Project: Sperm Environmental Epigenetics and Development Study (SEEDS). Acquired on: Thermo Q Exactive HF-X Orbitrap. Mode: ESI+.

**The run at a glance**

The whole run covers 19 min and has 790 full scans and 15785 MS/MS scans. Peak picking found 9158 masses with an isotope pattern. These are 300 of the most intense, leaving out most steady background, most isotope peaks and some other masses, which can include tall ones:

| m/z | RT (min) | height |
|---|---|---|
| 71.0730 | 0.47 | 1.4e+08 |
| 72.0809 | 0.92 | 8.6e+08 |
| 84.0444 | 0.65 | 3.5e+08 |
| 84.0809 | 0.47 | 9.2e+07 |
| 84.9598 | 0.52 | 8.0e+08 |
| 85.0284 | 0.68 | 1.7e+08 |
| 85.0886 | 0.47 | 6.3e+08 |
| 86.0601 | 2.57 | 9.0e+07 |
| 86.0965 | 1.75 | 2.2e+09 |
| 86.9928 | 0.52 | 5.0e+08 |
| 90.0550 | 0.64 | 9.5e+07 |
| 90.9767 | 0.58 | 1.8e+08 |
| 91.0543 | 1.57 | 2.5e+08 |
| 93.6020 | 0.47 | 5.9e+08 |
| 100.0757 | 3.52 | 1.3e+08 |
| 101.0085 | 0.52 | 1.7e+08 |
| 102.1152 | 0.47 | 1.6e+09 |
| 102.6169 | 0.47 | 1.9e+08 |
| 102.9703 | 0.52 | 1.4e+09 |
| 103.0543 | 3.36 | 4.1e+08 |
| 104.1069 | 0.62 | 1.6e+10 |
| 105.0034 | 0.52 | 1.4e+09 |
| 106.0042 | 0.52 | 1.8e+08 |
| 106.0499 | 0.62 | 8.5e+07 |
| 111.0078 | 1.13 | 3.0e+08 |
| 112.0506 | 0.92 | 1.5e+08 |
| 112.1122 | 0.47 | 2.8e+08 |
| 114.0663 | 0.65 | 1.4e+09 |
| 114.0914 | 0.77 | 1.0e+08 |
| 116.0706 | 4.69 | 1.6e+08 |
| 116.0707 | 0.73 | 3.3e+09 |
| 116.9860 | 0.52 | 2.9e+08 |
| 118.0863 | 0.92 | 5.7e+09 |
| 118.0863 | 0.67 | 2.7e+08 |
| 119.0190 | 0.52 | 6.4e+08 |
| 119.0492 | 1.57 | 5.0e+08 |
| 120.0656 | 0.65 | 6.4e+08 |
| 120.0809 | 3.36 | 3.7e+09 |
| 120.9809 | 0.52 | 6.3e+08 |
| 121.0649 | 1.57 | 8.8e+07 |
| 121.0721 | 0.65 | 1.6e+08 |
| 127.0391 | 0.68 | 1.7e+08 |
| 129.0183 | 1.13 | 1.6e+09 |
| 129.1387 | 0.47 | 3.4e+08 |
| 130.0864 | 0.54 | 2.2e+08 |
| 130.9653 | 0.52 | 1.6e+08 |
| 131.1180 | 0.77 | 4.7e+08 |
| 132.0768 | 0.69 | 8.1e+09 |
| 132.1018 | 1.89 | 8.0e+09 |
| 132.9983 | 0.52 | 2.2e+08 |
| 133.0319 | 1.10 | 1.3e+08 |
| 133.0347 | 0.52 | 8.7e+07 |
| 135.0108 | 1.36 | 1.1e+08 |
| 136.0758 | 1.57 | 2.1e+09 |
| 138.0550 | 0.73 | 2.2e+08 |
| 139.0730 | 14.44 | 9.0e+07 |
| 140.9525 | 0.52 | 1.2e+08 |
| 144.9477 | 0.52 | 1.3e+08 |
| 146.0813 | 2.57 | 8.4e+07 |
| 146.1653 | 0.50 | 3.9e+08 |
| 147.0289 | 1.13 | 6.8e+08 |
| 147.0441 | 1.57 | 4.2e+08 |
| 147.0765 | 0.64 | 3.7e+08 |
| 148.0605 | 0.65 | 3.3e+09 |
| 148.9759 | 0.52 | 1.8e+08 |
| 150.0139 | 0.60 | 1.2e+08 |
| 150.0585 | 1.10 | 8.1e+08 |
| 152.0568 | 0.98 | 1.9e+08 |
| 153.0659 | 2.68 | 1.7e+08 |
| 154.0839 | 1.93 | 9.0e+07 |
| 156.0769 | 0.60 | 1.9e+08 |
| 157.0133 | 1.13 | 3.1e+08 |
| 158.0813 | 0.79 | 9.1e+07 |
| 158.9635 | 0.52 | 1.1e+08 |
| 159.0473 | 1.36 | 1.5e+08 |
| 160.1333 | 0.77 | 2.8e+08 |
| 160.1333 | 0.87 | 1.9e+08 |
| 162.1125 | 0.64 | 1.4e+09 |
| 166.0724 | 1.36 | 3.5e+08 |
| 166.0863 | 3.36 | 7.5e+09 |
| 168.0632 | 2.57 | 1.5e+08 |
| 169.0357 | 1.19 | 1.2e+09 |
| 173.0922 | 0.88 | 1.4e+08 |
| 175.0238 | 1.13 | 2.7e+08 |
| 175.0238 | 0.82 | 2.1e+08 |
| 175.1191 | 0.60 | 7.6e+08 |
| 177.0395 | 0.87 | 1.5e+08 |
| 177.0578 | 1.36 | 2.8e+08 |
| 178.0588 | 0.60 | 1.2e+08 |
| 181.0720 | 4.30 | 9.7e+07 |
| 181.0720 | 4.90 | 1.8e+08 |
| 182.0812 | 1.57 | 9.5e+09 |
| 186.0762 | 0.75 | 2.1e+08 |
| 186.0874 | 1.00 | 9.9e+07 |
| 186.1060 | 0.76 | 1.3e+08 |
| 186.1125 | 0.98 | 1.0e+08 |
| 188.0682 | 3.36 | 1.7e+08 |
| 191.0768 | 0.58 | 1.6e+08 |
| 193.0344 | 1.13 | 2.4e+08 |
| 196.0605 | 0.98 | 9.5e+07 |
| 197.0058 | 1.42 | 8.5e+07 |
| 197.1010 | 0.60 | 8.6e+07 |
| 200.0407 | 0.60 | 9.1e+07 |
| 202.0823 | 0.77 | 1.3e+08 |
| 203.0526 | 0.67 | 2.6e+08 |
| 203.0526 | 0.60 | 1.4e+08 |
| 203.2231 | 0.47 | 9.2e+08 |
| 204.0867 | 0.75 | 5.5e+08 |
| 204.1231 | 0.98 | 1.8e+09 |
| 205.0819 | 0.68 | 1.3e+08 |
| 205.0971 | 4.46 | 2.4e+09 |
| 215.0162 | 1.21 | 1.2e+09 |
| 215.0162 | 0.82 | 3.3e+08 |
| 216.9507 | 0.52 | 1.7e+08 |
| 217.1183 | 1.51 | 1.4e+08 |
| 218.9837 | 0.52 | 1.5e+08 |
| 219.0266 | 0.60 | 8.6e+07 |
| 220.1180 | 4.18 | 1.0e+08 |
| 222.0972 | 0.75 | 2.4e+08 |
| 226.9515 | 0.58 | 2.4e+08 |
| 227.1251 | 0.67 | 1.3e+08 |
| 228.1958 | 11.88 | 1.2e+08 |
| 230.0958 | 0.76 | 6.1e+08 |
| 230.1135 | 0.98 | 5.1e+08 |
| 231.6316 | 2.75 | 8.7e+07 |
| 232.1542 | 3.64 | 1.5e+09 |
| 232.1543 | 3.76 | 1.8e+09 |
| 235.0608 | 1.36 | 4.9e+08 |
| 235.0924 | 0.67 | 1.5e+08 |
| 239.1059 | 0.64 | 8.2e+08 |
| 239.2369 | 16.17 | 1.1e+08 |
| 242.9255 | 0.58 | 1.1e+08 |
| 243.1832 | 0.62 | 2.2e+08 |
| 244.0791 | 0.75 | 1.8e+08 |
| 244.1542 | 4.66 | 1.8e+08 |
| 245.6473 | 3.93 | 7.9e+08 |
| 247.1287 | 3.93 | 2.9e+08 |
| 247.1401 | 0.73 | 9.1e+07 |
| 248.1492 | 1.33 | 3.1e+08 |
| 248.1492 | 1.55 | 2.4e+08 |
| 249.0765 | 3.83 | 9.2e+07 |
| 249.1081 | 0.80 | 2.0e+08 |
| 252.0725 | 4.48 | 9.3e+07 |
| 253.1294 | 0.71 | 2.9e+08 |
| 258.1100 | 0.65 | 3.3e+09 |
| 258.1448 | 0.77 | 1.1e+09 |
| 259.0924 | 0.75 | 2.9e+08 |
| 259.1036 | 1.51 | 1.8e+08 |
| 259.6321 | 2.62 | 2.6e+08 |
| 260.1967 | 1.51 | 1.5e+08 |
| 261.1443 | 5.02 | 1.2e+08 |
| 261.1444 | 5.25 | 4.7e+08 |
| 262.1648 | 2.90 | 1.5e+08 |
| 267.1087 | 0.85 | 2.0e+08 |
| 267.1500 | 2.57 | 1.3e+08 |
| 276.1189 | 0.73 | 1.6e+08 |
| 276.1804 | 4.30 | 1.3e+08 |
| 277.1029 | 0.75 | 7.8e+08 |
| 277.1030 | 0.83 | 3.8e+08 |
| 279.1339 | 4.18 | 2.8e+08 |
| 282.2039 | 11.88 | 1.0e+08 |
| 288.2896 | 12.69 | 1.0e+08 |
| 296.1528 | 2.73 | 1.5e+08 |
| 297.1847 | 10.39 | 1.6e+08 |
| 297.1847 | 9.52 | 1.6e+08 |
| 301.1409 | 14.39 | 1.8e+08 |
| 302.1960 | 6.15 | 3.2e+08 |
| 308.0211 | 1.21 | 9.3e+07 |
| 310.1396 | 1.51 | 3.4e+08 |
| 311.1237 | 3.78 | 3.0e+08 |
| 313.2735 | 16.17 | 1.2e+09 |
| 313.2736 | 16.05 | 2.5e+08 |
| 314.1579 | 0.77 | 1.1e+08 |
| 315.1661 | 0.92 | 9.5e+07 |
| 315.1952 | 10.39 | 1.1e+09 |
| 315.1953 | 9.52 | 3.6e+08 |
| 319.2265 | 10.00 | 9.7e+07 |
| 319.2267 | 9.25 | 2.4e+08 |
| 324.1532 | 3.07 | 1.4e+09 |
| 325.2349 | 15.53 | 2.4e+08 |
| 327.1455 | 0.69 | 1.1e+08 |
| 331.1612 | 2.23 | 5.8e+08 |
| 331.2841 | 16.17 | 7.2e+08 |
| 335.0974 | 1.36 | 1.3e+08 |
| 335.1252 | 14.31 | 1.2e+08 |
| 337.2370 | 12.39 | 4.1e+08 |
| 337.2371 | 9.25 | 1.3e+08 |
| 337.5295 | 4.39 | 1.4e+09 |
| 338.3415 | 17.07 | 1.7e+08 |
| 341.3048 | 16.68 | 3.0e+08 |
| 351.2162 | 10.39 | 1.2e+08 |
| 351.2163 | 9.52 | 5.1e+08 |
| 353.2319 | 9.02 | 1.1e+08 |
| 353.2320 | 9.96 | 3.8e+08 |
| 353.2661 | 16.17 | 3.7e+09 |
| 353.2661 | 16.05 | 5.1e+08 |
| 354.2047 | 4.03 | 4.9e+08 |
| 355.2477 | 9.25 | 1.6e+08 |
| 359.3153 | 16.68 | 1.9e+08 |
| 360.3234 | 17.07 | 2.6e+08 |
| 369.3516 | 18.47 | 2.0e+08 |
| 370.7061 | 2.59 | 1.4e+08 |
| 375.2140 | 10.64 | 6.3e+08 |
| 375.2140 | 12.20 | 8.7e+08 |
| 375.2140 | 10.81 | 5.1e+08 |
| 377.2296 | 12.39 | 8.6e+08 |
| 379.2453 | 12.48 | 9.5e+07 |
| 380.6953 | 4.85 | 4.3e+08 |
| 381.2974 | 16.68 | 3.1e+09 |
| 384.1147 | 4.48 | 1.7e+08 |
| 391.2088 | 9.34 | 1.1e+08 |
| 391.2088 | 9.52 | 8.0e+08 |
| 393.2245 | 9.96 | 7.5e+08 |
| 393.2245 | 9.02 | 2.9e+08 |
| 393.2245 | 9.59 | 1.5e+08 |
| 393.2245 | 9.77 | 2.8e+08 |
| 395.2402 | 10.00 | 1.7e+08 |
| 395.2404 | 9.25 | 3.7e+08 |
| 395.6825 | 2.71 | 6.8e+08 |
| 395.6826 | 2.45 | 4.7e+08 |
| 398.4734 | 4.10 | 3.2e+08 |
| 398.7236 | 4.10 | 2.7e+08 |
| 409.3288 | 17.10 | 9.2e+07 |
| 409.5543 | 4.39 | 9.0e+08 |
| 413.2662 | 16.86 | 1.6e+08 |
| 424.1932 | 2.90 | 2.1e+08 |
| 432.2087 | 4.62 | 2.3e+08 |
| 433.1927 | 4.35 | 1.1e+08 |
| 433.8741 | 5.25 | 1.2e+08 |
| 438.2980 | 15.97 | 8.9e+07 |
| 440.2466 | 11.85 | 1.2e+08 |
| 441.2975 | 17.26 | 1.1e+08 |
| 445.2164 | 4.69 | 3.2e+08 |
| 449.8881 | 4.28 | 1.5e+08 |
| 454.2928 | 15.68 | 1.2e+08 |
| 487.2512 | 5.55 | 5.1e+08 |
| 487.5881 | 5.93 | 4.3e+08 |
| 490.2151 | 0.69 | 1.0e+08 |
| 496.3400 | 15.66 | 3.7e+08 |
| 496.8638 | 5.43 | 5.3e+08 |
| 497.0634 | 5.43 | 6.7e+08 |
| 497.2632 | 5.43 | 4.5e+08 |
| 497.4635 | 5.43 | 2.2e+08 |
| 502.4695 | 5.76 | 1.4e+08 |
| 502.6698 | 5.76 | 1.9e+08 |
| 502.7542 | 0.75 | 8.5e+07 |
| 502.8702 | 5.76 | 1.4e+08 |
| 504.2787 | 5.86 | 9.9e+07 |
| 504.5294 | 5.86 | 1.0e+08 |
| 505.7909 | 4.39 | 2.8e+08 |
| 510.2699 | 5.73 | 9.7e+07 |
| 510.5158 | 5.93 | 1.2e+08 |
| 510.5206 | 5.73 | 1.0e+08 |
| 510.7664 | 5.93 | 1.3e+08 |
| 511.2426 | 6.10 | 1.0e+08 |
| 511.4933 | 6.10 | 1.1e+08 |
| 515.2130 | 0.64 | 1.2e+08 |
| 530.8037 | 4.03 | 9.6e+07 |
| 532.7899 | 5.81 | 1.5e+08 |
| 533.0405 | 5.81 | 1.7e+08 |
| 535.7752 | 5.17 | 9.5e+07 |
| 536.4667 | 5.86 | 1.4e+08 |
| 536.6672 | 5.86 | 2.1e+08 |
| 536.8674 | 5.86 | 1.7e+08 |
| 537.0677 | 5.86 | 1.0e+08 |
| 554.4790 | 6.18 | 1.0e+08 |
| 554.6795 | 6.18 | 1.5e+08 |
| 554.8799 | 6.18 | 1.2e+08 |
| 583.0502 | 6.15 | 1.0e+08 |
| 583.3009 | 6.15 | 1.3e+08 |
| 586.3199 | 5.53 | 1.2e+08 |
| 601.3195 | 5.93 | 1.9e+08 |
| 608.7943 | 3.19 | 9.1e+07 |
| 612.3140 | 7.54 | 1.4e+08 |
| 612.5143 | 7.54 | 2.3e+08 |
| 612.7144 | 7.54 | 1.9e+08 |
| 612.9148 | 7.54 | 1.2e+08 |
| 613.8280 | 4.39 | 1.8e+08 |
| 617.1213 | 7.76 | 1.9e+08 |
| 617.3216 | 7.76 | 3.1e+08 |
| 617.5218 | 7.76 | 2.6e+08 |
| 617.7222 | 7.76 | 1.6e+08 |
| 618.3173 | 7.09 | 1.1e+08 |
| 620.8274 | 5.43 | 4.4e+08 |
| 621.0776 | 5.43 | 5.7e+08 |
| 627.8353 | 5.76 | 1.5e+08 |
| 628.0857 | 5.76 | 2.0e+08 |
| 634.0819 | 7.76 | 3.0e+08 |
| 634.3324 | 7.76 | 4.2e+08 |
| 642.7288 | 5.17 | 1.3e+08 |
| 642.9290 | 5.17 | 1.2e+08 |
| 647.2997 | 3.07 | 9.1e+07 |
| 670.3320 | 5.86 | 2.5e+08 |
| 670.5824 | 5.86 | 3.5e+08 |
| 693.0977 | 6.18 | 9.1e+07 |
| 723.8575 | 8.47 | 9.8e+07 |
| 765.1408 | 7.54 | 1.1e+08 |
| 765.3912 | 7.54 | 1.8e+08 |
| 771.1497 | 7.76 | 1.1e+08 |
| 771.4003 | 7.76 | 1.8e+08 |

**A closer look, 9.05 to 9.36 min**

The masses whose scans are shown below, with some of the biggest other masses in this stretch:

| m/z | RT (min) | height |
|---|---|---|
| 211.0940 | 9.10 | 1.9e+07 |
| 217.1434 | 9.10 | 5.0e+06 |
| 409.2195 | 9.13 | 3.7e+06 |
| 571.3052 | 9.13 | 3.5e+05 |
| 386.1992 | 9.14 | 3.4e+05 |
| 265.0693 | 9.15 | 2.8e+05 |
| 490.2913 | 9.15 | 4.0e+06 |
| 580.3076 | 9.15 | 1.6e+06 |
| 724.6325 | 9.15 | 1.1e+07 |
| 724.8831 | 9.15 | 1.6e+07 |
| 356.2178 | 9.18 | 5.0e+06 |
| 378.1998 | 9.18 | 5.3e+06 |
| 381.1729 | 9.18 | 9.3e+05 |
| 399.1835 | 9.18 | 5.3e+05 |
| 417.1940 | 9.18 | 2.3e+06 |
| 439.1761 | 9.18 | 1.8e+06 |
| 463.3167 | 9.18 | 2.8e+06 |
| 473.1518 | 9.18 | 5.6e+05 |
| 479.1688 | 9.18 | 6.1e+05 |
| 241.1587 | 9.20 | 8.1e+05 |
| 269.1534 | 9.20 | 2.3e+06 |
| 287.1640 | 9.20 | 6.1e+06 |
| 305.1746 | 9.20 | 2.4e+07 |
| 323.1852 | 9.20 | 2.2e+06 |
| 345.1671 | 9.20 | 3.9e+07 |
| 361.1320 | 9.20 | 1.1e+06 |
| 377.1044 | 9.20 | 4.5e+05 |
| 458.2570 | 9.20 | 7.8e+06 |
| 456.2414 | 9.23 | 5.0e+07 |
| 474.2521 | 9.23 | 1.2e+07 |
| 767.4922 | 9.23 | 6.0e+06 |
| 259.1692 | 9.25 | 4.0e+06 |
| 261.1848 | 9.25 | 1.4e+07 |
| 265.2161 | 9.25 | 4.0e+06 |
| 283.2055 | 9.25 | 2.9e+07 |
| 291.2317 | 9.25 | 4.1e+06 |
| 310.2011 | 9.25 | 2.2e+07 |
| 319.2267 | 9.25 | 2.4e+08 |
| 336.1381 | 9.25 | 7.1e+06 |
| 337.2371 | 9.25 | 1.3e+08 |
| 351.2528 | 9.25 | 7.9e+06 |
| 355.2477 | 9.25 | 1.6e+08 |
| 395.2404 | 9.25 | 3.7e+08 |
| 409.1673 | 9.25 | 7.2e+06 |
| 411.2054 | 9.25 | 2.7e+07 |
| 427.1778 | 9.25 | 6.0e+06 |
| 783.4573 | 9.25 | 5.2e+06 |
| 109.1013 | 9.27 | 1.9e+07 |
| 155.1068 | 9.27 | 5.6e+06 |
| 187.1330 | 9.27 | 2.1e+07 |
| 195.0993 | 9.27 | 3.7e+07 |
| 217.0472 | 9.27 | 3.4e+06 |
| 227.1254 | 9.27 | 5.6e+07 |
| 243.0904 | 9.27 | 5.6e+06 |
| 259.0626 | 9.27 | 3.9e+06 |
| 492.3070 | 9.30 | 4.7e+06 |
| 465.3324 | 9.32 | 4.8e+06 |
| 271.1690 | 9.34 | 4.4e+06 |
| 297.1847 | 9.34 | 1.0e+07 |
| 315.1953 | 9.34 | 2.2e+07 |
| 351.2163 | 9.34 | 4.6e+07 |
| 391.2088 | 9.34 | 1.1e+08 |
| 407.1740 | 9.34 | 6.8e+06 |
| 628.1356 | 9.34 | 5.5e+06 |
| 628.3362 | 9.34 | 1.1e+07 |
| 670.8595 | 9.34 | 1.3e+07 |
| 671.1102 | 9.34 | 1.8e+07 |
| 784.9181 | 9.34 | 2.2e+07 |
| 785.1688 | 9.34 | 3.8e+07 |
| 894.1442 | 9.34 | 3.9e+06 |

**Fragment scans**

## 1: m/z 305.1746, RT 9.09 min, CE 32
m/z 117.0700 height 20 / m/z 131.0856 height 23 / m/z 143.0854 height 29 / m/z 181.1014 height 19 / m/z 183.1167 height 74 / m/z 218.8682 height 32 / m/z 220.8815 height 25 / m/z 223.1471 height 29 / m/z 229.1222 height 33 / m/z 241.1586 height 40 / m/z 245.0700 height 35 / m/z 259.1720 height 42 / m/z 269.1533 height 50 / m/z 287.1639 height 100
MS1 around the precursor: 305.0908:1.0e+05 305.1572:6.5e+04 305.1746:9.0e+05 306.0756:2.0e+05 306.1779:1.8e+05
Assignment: Ion formula C18H25O4+; adduct and structure open.
Peak assignments: 117.0700 = C9H9+; 131.0856 = C10H11+; 143.0854 = C11H11+; 183.1167 = C14H15+; 229.1222 = C15H17O2+; 241.1586 = C17H21O+; 269.1533 = C18H21O2+; 287.1639 = C18H23O3+

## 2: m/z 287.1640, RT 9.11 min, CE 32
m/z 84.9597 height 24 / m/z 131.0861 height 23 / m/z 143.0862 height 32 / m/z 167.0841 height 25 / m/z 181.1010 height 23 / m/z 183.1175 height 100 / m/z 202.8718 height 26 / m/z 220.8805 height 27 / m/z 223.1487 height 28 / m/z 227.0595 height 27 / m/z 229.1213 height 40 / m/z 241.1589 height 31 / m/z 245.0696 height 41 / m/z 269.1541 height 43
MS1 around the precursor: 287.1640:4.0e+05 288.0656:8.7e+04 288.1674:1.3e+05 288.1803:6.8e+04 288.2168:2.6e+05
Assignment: Comes out with scan 1, and together they fit one molecule, C18H24O4, as [M+H]+ there and [M+H-H2O]+ here. Going by this scan only: Losses from the precursor: H2O to 269.1541, CH2O2 to 241.1589, CH2O2 + H2O to 223.1487. Small ions: 143.0862 C11H11+, 131.0861 C10H11+. Formula: undetermined. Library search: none.

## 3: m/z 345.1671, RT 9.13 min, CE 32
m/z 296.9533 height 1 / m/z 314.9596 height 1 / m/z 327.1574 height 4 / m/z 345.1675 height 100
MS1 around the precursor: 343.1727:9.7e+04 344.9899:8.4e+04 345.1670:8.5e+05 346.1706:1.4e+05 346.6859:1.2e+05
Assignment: C18H26NaO5+; most likely C18H26O5 as [M+Na]+. No structure assigned.
Structure candidates for C18H26O5 [M+Na]+, most likely first: Zeranol, CC1CCCC(O)CCCCCc2cc(O)cc(O)c2C(=O)O1 0.22; CC1C=CC2=CC(O)CC(O)C2C1CCC1CC(O)CC(=O)O1 0.08; CC1C=CC2=CCCC(O)(O)C2C1CCC1CC(O)CC(=O)O1 0.04; not listed 0.66
Peak assignments: 327.1574 = C18H24NaO4+; 345.1675 = C18H26NaO5+ (precursor)

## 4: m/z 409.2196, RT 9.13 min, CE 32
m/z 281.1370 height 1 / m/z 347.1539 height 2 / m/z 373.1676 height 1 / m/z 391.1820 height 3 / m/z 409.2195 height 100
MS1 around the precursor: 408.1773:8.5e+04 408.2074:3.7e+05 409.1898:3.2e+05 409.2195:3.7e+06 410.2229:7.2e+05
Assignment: Best ion formula, uncertain: C20H34NaO7+. This ion alone may not settle the call.

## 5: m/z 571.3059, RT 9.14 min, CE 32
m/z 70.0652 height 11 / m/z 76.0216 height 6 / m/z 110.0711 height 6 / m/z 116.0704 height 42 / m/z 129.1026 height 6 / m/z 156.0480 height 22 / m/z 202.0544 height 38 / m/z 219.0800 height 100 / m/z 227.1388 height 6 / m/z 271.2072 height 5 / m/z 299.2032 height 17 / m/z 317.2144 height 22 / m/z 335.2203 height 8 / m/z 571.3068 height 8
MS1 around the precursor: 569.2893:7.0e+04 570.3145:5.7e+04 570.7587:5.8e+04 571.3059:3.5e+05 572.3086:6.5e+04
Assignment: Small ions: 129.1026 C6H13N2O+, 116.0704 C5H10NO2+, 110.0711 C5H8N3+, 70.0652 C4H8N+. Formula: undetermined. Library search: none.

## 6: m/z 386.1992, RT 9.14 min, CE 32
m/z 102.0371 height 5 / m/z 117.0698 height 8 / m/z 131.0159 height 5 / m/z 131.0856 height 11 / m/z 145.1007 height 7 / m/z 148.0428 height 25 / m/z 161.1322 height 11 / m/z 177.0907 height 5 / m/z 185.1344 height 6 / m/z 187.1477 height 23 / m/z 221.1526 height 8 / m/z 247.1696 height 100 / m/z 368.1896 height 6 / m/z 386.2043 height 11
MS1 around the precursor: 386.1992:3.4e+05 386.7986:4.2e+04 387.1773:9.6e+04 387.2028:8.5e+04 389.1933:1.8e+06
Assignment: C19H32NO5S+; most likely C19H31NO5S as [M+H]+. No structure assigned.
Peak assignments: 102.0371 = C4H8NS+; 117.0698 = C9H9+; 131.0159 = C5H7O2S+; 131.0856 = C10H11+; 145.1007 = C11H13+; 148.0428 = C5H10NO2S+; 161.1322 = C12H17+; 177.0907 = C11H13O2+; 187.1477 = C14H19+; 247.1696 = C16H23O2+; 368.1896 = C19H30NO4S+; 386.2043 = C19H32NO5S+ (precursor)

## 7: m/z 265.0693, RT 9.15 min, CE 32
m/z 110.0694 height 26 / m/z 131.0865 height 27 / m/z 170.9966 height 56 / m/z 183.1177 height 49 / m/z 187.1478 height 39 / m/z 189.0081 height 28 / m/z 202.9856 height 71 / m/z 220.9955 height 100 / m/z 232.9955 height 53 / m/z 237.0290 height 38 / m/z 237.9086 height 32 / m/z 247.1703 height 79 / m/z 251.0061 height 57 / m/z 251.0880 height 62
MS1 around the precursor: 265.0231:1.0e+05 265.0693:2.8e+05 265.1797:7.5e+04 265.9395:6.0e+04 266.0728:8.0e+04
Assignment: Best ion formula, uncertain: C12H10N4NaO2+. This ion alone may not settle the call. Some main peaks are unassigned, so the spectrum may be mixed.

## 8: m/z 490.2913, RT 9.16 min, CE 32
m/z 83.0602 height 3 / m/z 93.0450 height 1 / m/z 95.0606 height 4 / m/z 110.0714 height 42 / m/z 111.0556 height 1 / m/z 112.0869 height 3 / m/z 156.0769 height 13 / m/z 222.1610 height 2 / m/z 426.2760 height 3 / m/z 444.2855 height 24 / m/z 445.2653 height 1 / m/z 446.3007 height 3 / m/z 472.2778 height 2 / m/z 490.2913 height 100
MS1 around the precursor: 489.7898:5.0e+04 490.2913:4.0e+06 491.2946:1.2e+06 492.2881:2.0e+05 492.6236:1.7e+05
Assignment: C26H40N3O6+; most likely C26H39N3O6 as [M+H]+. No structure assigned. Likely class: Carboxylic acids and derivatives.
Structure candidates for C26H39N3O6 [M+H]+, most likely first: O=C(CCCCCCC1C(=O)C=CC1C=CC(O)CCCCCO)NC(Cc1cnc[nH]1)C(=O)O (in silico) 0.09; CCCCCC(O)C=CC1C(O)CC(=O)C1CC=CCCCC(=O)NC(Cc1cnc[nH]1)C(=O)O (in silico) 0.04; not listed 0.87
Peak assignments: 83.0602 = C4H7N2+; 95.0606 = C5H7N2+; 110.0714 = C5H8N3+; 112.0869 = C5H10N3+; 156.0769 = C6H10N3O2+; 222.1610 = C12H20N3O+; 426.2760 = C25H36N3O3+; 444.2855 = C25H38N3O4+; 446.3007 = C25H40N3O4+; 490.2913 = C26H40N3O6+ (precursor)

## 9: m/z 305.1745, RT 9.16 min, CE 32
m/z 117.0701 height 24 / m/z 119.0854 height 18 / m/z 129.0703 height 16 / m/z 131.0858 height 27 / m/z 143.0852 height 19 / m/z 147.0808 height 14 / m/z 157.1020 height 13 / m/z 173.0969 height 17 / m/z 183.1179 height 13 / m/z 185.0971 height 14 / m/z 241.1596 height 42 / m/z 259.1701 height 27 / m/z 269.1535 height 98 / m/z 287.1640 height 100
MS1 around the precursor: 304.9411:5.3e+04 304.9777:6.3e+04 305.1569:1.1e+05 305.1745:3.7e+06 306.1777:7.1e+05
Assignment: Ion formula C18H25O4+; adduct and structure open.
Peak assignments: 117.0701 = C9H9+; 119.0854 = C9H11+; 129.0703 = C10H9+; 131.0858 = C10H11+; 143.0852 = C11H11+; 147.0808 = C10H11O+; 157.1020 = C12H13+; 173.0969 = C12H13O+; 183.1179 = C14H15+; 185.0971 = C13H13O+; 241.1596 = C17H21O+; 259.1701 = C17H23O2+; 269.1535 = C18H21O2+; 287.1640 = C18H23O3+

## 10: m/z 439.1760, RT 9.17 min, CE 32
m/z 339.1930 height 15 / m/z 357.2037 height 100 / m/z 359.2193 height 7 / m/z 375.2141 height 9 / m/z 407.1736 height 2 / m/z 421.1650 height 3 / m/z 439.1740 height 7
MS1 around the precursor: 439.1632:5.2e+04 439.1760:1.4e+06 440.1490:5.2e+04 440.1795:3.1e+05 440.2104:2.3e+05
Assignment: Best ion formula, uncertain: C18H27N6O5S+. This ion alone may not settle the call.
Peak assignments: 357.2037 = C18H25N6O2+; 359.2193 = C18H27N6O2+; 375.2141 = C18H27N6O3+; 439.1740 = C18H27N6O5S+ (precursor)

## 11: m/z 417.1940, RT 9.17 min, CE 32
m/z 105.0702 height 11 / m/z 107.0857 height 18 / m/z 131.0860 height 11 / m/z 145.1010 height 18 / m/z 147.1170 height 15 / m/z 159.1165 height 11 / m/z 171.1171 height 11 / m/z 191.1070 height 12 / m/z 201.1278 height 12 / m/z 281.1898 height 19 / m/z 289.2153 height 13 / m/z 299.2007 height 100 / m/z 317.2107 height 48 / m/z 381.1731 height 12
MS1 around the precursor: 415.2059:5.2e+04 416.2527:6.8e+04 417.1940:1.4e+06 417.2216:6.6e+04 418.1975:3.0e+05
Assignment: Losses from the precursor: 2 H2O to 381.1731. Small ions: 171.1171 C13H15+, 159.1165 C12H15+, 147.1170 C11H15+, 145.1010 C11H13+, 131.0860 C10H11+, 107.0857 C8H11+, 105.0702 C8H9+. Formula: undetermined. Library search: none.

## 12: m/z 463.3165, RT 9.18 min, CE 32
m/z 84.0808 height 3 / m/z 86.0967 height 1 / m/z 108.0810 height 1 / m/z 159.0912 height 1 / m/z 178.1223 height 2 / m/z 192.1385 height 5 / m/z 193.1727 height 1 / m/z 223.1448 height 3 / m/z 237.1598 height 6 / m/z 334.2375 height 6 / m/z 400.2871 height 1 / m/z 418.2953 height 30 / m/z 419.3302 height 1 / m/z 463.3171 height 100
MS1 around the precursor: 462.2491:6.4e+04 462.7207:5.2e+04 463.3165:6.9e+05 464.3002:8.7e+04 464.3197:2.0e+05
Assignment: Best ion formula, uncertain: C26H43N2O5+.
Peak assignments: 84.0808 = C5H10N+; 108.0810 = C7H10N+; 178.1223 = C11H16NO+; 192.1385 = C12H18NO+; 223.1448 = C12H19N2O2+; 237.1598 = C13H21N2O2+; 334.2375 = C20H32NO3+; 418.2953 = C25H40NO4+; 463.3171 = C26H43N2O5+ (precursor)

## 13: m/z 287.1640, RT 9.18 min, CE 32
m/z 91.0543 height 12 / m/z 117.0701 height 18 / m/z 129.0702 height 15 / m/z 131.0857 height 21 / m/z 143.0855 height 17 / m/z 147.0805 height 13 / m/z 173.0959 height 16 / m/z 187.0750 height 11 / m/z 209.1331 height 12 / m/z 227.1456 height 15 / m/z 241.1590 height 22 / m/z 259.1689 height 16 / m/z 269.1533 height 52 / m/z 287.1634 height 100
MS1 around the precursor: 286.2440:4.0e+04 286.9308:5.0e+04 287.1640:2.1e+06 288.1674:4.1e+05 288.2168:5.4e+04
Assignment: Appears at about the same time as scan 1, and together they fit one molecule, C18H24O4, as [M+H]+ there and [M+H-H2O]+ here. The ion is then C18H23O3+.
Peak assignments: 91.0543 = C7H7+; 117.0701 = C9H9+; 129.0702 = C10H9+; 131.0857 = C10H11+; 143.0855 = C11H11+; 147.0805 = C10H11O+; 173.0959 = C12H13O+; 187.0750 = C12H11O2+; 209.1331 = C16H17+; 241.1590 = C17H21O+; 259.1689 = C17H23O2+; 269.1533 = C18H21O2+; 287.1634 = C18H23O3+ (precursor)

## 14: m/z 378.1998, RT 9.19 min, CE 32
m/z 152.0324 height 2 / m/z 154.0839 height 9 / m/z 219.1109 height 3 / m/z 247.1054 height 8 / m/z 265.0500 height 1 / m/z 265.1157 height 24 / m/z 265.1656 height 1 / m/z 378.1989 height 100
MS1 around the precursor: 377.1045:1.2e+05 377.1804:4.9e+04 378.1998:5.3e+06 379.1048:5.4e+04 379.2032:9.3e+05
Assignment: C17H29N3NaO5+; most likely C17H29N3O5 as [M+Na]+. No structure assigned.
Structure candidates for C17H29N3O5 [M+Na]+, most likely first: CC(C)CC(NC(=O)C(CC(C)C)NC(=O)C1CCC(=O)N1)C(=O)O (in silico) 0.05; CCC(C)C(NC(=O)C1CCC(=O)N1)C(=O)NC(CC(C)C)C(=O)O (in silico) 0.04; CCC(C)C(NC(=O)C(NC(=O)C1CCC(=O)N1)C(C)CC)C(=O)O (in silico) 0.03; CCC(C)C(NC(=O)C(CC(C)C)NC(=O)C1CCC(=O)N1)C(=O)O (in silico) 0.03; not listed 0.85
Peak assignments: 152.0324 = C5H7NNaO3+; 154.0839 = C6H13NNaO2+; 219.1109 = C10H16N2NaO2+; 247.1054 = C11H16N2NaO3+; 265.1157 = C11H18N2NaO4+; 378.1989 = C17H29N3NaO5+ (precursor)

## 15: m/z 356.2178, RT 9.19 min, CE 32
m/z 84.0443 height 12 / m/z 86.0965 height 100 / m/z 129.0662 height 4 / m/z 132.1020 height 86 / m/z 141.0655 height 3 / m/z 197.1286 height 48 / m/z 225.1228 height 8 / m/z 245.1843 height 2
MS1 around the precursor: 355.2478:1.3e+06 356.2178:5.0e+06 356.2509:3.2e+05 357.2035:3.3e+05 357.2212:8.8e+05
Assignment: Appears at about the same time as scan 14, and the two masses fit one molecule, C17H29N3O5, as [M+Na]+ there and [M+H]+ here. The ion is then C17H30N3O5+.
Peak assignments: 84.0443 = C4H6NO+; 86.0965 = C5H12N+; 129.0662 = C5H9N2O2+; 132.1020 = C6H14NO2+; 197.1286 = C10H17N2O2+; 225.1228 = C11H17N2O3+

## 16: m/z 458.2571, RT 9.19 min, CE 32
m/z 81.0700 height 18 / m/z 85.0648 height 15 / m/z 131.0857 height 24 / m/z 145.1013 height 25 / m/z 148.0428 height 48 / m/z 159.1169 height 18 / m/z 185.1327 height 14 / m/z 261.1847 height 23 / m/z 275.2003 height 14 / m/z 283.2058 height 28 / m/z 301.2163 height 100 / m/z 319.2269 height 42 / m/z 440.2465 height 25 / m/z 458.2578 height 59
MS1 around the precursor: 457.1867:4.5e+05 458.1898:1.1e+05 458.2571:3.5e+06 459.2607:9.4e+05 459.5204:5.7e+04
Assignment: Ion formula C23H40NO6S+; adduct and structure open.
Peak assignments: 81.0700 = C6H9+; 85.0648 = C5H9O+; 131.0857 = C10H11+; 145.1013 = C11H13+; 148.0428 = C5H10NO2S+; 159.1169 = C12H15+; 185.1327 = C14H17+; 261.1847 = C17H25O2+; 275.2003 = C18H27O2+; 283.2058 = C20H27O+; 301.2163 = C20H29O2+; 319.2269 = C20H31O3+; 440.2465 = C23H38NO5S+; 458.2578 = C23H40NO6S+ (precursor)

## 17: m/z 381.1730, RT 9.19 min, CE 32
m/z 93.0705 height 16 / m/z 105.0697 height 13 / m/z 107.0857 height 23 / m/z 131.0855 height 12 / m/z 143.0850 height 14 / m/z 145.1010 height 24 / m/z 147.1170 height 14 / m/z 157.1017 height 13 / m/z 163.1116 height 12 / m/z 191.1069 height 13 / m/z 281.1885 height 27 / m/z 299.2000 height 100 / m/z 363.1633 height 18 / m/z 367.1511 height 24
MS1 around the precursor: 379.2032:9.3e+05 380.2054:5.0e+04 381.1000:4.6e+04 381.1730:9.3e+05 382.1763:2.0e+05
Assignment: Best ion formula, uncertain: C20H29O5S+.
Peak assignments: 93.0705 = C7H9+; 105.0697 = C8H9+; 107.0857 = C8H11+; 131.0855 = C10H11+; 143.0850 = C11H11+; 145.1010 = C11H13+; 147.1170 = C11H15+; 157.1017 = C12H13+; 163.1116 = C11H15O+; 191.1069 = C12H15O2+; 299.2000 = C20H27O2+; 363.1633 = C20H27O4S+

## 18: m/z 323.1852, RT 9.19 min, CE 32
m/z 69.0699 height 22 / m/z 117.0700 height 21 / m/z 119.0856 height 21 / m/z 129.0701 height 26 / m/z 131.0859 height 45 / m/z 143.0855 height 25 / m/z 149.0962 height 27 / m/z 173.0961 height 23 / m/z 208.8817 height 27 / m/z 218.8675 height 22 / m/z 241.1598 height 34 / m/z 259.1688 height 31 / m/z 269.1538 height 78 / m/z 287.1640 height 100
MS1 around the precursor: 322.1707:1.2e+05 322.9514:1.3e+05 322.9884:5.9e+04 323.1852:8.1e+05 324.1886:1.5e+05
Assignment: Appears at about the same time as scan 3, and the two masses fit one molecule, C18H26O5, as [M+Na]+ there and [M+H]+ here. That would make the ion C18H27O5+.
Peak assignments: 69.0699 = C5H9+; 117.0700 = C9H9+; 119.0856 = C9H11+; 129.0701 = C10H9+; 131.0859 = C10H11+; 143.0855 = C11H11+; 149.0962 = C10H13O+; 173.0961 = C12H13O+; 241.1598 = C17H21O+; 259.1688 = C17H23O2+; 269.1538 = C18H21O2+; 287.1640 = C18H23O3+

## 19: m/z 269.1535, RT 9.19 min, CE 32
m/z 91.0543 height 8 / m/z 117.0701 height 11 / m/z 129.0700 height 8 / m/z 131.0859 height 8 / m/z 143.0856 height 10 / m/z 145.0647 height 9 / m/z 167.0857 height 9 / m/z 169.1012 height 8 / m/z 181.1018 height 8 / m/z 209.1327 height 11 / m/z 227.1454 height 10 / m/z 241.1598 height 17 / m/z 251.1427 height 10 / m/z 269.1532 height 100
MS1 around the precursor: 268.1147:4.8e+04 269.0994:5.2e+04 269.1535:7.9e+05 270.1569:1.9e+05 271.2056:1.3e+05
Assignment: Comes out with scan 1, and the two masses fit one molecule, C18H24O4, as [M+H]+ there and [M+H-2H2O]+ here. The ion is then C18H21O2+.
Peak assignments: 91.0543 = C7H7+; 117.0701 = C9H9+; 129.0700 = C10H9+; 131.0859 = C10H11+; 143.0856 = C11H11+; 145.0647 = C10H9O+; 167.0857 = C13H11+; 169.1012 = C13H13+; 181.1018 = C14H13+; 209.1327 = C16H17+; 241.1598 = C17H21O+; 251.1427 = C18H19O+; 269.1532 = C18H21O2+ (precursor)

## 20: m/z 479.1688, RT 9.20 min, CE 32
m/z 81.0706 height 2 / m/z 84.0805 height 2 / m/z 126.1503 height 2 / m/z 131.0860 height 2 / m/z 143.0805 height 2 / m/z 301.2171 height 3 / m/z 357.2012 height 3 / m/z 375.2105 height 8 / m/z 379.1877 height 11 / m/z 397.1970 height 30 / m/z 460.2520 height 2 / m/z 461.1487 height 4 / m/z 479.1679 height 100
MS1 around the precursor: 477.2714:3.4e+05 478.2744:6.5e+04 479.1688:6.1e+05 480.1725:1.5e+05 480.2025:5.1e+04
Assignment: Small ions: 131.0860 C10H11+, 84.0805 C5H10N+. Formula: undetermined. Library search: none.

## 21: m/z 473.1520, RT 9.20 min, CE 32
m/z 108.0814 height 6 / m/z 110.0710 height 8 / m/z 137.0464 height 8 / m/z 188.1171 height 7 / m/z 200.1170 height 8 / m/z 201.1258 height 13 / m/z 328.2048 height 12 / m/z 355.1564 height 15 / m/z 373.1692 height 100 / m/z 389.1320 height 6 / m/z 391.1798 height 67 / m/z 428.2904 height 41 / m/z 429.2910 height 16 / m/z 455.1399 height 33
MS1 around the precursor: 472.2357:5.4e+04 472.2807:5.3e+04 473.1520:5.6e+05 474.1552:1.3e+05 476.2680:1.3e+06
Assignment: Small ions: 110.0710 C5H8N3+, 108.0814 C7H10N+. Formula: undetermined. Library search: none.

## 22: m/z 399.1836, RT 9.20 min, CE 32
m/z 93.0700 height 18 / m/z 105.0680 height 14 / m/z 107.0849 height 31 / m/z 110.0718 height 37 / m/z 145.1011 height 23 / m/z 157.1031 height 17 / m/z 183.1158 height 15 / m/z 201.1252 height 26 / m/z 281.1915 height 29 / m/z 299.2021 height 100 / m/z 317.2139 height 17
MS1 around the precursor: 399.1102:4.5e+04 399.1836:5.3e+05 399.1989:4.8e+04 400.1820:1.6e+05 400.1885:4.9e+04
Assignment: Best ion formula, uncertain: C20H31O6S+. This ion alone may not settle the call.

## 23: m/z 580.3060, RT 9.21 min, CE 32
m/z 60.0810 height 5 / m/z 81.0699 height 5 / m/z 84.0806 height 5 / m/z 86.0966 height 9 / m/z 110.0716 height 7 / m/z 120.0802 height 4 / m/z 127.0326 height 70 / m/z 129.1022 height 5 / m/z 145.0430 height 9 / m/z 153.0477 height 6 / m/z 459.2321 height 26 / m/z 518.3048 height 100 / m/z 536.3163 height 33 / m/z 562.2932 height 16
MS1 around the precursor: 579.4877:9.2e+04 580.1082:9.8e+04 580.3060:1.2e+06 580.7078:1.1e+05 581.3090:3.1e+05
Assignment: Losses from the precursor: CO2 to 536.3163. Ranked ion formulas (unconfirmed): C29H46N3O7S+, score 0.53. If right, neutral C29H45N3O7S, [M+H]+. If C29H46N3O7S+: assigned ions: 562.2932 C29H44N3O6S+, 536.3163 C28H46N3O5S+, 518.3048 C28H44N3O4S+, 459.2321 C25H35N2O4S+, 153.0477 C7H9N2S+, 145.0430 C5H9N2OS+, 129.1022 C6H13N2O+, 127.0326 C5H7N2S+, 120.0802 C8H10N+, 110.0716 C5H8N3+, 86.0966 C5H12N+, 84.0806 C5H10N+, 81.0699 C6H9+, 60.0810 C3H10N+. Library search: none.

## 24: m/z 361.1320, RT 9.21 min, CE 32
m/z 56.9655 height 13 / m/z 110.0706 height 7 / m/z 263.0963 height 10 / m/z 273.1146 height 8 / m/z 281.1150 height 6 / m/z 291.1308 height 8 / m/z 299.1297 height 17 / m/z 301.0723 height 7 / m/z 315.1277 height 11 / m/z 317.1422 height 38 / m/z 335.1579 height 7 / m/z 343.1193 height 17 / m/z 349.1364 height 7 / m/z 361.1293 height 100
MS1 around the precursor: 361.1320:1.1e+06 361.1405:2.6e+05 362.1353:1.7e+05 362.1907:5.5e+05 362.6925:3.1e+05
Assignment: Losses from the precursor: CO2 to 317.1422, CH2O2 to 315.1277. Formula: undetermined. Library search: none.

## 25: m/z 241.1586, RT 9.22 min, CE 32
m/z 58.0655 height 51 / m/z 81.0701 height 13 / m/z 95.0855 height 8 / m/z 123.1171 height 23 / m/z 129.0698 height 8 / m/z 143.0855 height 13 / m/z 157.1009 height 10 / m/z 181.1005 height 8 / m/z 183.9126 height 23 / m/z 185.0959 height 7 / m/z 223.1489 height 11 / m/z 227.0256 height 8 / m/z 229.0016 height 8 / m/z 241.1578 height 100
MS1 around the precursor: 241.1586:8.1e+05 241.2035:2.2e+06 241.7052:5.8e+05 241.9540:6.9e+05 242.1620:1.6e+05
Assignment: Appears at about the same time as scan 1, whose fragments include this mass, so it may be a piece broken off in the ion source. Going by this scan only: Small ions: 157.1009 C12H13+, 143.0855 C11H11+, 129.0698 C10H9+, 123.1171 C9H15+, 95.0855 C7H11+, 81.0701 C6H9+. Formula: undetermined. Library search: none. The spectrum may be mixed.

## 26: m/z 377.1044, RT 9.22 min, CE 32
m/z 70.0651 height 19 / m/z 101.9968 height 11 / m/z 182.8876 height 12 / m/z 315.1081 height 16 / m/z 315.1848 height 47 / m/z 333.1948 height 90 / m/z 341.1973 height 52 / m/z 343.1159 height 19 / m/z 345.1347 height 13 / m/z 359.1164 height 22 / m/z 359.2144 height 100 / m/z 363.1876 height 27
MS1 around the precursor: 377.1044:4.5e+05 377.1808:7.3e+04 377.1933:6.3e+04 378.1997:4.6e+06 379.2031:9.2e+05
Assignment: Losses from the precursor: H2S to 343.1159. Small ions: 70.0651 C4H8N+. Formula: undetermined. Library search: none.

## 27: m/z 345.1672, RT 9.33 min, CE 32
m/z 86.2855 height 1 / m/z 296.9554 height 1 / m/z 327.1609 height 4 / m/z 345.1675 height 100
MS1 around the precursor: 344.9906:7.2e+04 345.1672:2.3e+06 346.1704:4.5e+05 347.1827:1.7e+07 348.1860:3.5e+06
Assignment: Ion formula C18H26NaO5+; adduct and structure open. A better scan would help confirm this.

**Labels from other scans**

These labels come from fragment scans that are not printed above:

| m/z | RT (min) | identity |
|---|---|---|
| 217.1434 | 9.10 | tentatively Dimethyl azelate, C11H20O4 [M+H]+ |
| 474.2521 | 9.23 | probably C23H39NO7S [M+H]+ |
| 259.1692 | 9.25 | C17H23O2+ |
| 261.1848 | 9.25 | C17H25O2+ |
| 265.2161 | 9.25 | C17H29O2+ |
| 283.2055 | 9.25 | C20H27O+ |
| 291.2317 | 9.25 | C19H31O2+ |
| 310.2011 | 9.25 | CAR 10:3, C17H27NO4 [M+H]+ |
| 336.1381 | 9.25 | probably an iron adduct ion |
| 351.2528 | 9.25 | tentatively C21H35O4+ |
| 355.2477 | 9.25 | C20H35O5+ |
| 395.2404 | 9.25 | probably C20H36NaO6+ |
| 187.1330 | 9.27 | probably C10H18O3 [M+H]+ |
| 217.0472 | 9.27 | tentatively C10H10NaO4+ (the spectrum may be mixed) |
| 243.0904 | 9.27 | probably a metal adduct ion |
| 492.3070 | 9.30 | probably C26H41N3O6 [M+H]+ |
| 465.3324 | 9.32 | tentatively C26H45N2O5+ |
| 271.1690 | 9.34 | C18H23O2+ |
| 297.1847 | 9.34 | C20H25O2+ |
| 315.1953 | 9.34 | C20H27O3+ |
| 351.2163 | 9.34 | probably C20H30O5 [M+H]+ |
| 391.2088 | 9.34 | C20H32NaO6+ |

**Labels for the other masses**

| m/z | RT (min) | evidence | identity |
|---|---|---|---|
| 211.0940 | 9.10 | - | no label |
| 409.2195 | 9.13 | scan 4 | tentatively C20H34NaO7+ |
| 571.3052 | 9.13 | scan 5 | no label |
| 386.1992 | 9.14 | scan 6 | probably C19H31NO5S [M+H]+ |
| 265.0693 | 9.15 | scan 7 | tentatively C12H10N4NaO2+ (the spectrum may be mixed) |
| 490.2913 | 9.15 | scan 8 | probably C26H39N3O6 [M+H]+ |
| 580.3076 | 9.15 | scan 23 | no label |
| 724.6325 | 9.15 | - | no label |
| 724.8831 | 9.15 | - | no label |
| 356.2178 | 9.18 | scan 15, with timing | probably [M+H]+ of the molecule that gives 378.1998 (C17H29N3O5) |
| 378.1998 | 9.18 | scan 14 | probably C17H29N3O5 [M+Na]+ |
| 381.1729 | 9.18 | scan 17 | tentatively C20H29O5S+ |
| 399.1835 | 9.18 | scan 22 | tentatively C20H31O6S+ |
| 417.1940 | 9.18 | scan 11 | no label |
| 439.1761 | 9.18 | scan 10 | tentatively C18H27N6O5S+ |
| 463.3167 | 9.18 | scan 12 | tentatively C26H43N2O5+ |
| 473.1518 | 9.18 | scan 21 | no label |
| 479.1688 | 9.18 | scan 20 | no label |
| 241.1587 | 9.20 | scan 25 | no label |
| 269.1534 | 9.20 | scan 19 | C18H21O2+ |
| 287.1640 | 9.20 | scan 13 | C18H23O3+ |
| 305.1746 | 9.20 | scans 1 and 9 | C18H25O4+ |
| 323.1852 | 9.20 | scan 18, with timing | probably [M+H]+ of the molecule that gives 345.1671 (C18H26O5) |
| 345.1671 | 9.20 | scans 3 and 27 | probably C18H26O5 [M+Na]+ |
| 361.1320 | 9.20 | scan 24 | no label |
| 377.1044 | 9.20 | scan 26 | no label |
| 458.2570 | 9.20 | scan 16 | C23H40NO6S+ |
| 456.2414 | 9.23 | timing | probably [M+H-H2O]+ of the molecule that gives 474.2521 (C23H39NO7S) |
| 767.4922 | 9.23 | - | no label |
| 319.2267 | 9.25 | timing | probably [M+H-2H2O]+ of the molecule that gives 355.2477 (C20H34O5) |
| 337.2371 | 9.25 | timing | probably [M+H-H2O]+ of the molecule that gives 355.2477 (C20H34O5) |
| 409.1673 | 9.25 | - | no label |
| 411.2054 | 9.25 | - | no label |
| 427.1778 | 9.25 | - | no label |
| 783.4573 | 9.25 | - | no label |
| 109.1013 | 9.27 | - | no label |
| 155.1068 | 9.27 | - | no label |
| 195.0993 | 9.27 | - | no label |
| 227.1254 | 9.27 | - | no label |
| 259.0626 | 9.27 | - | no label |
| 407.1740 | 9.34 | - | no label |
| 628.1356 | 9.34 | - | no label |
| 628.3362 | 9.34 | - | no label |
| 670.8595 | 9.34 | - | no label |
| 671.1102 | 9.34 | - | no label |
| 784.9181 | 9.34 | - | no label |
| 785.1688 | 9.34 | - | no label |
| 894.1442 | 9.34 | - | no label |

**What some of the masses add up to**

- At 9.18 min, 2 masses probably come from one molecule, C17H29N3O5: 378.1998 [M+Na]+ and 356.2178 [M+H]+.
- At 9.20 min, 2 masses probably come from one molecule, C18H26O5: 345.1671 [M+Na]+ and 323.1852 [M+H]+.
- At 9.23 min, 2 masses probably come from one molecule, C23H39NO7S: 474.2521 [M+H]+ and 456.2414 [M+H-H2O]+.
- At 9.25 min, 3 masses probably come from one molecule, C20H34O5: 355.2477 [M+H]+, 337.2371 [M+H-H2O]+ and 319.2267 [M+H-2H2O]+.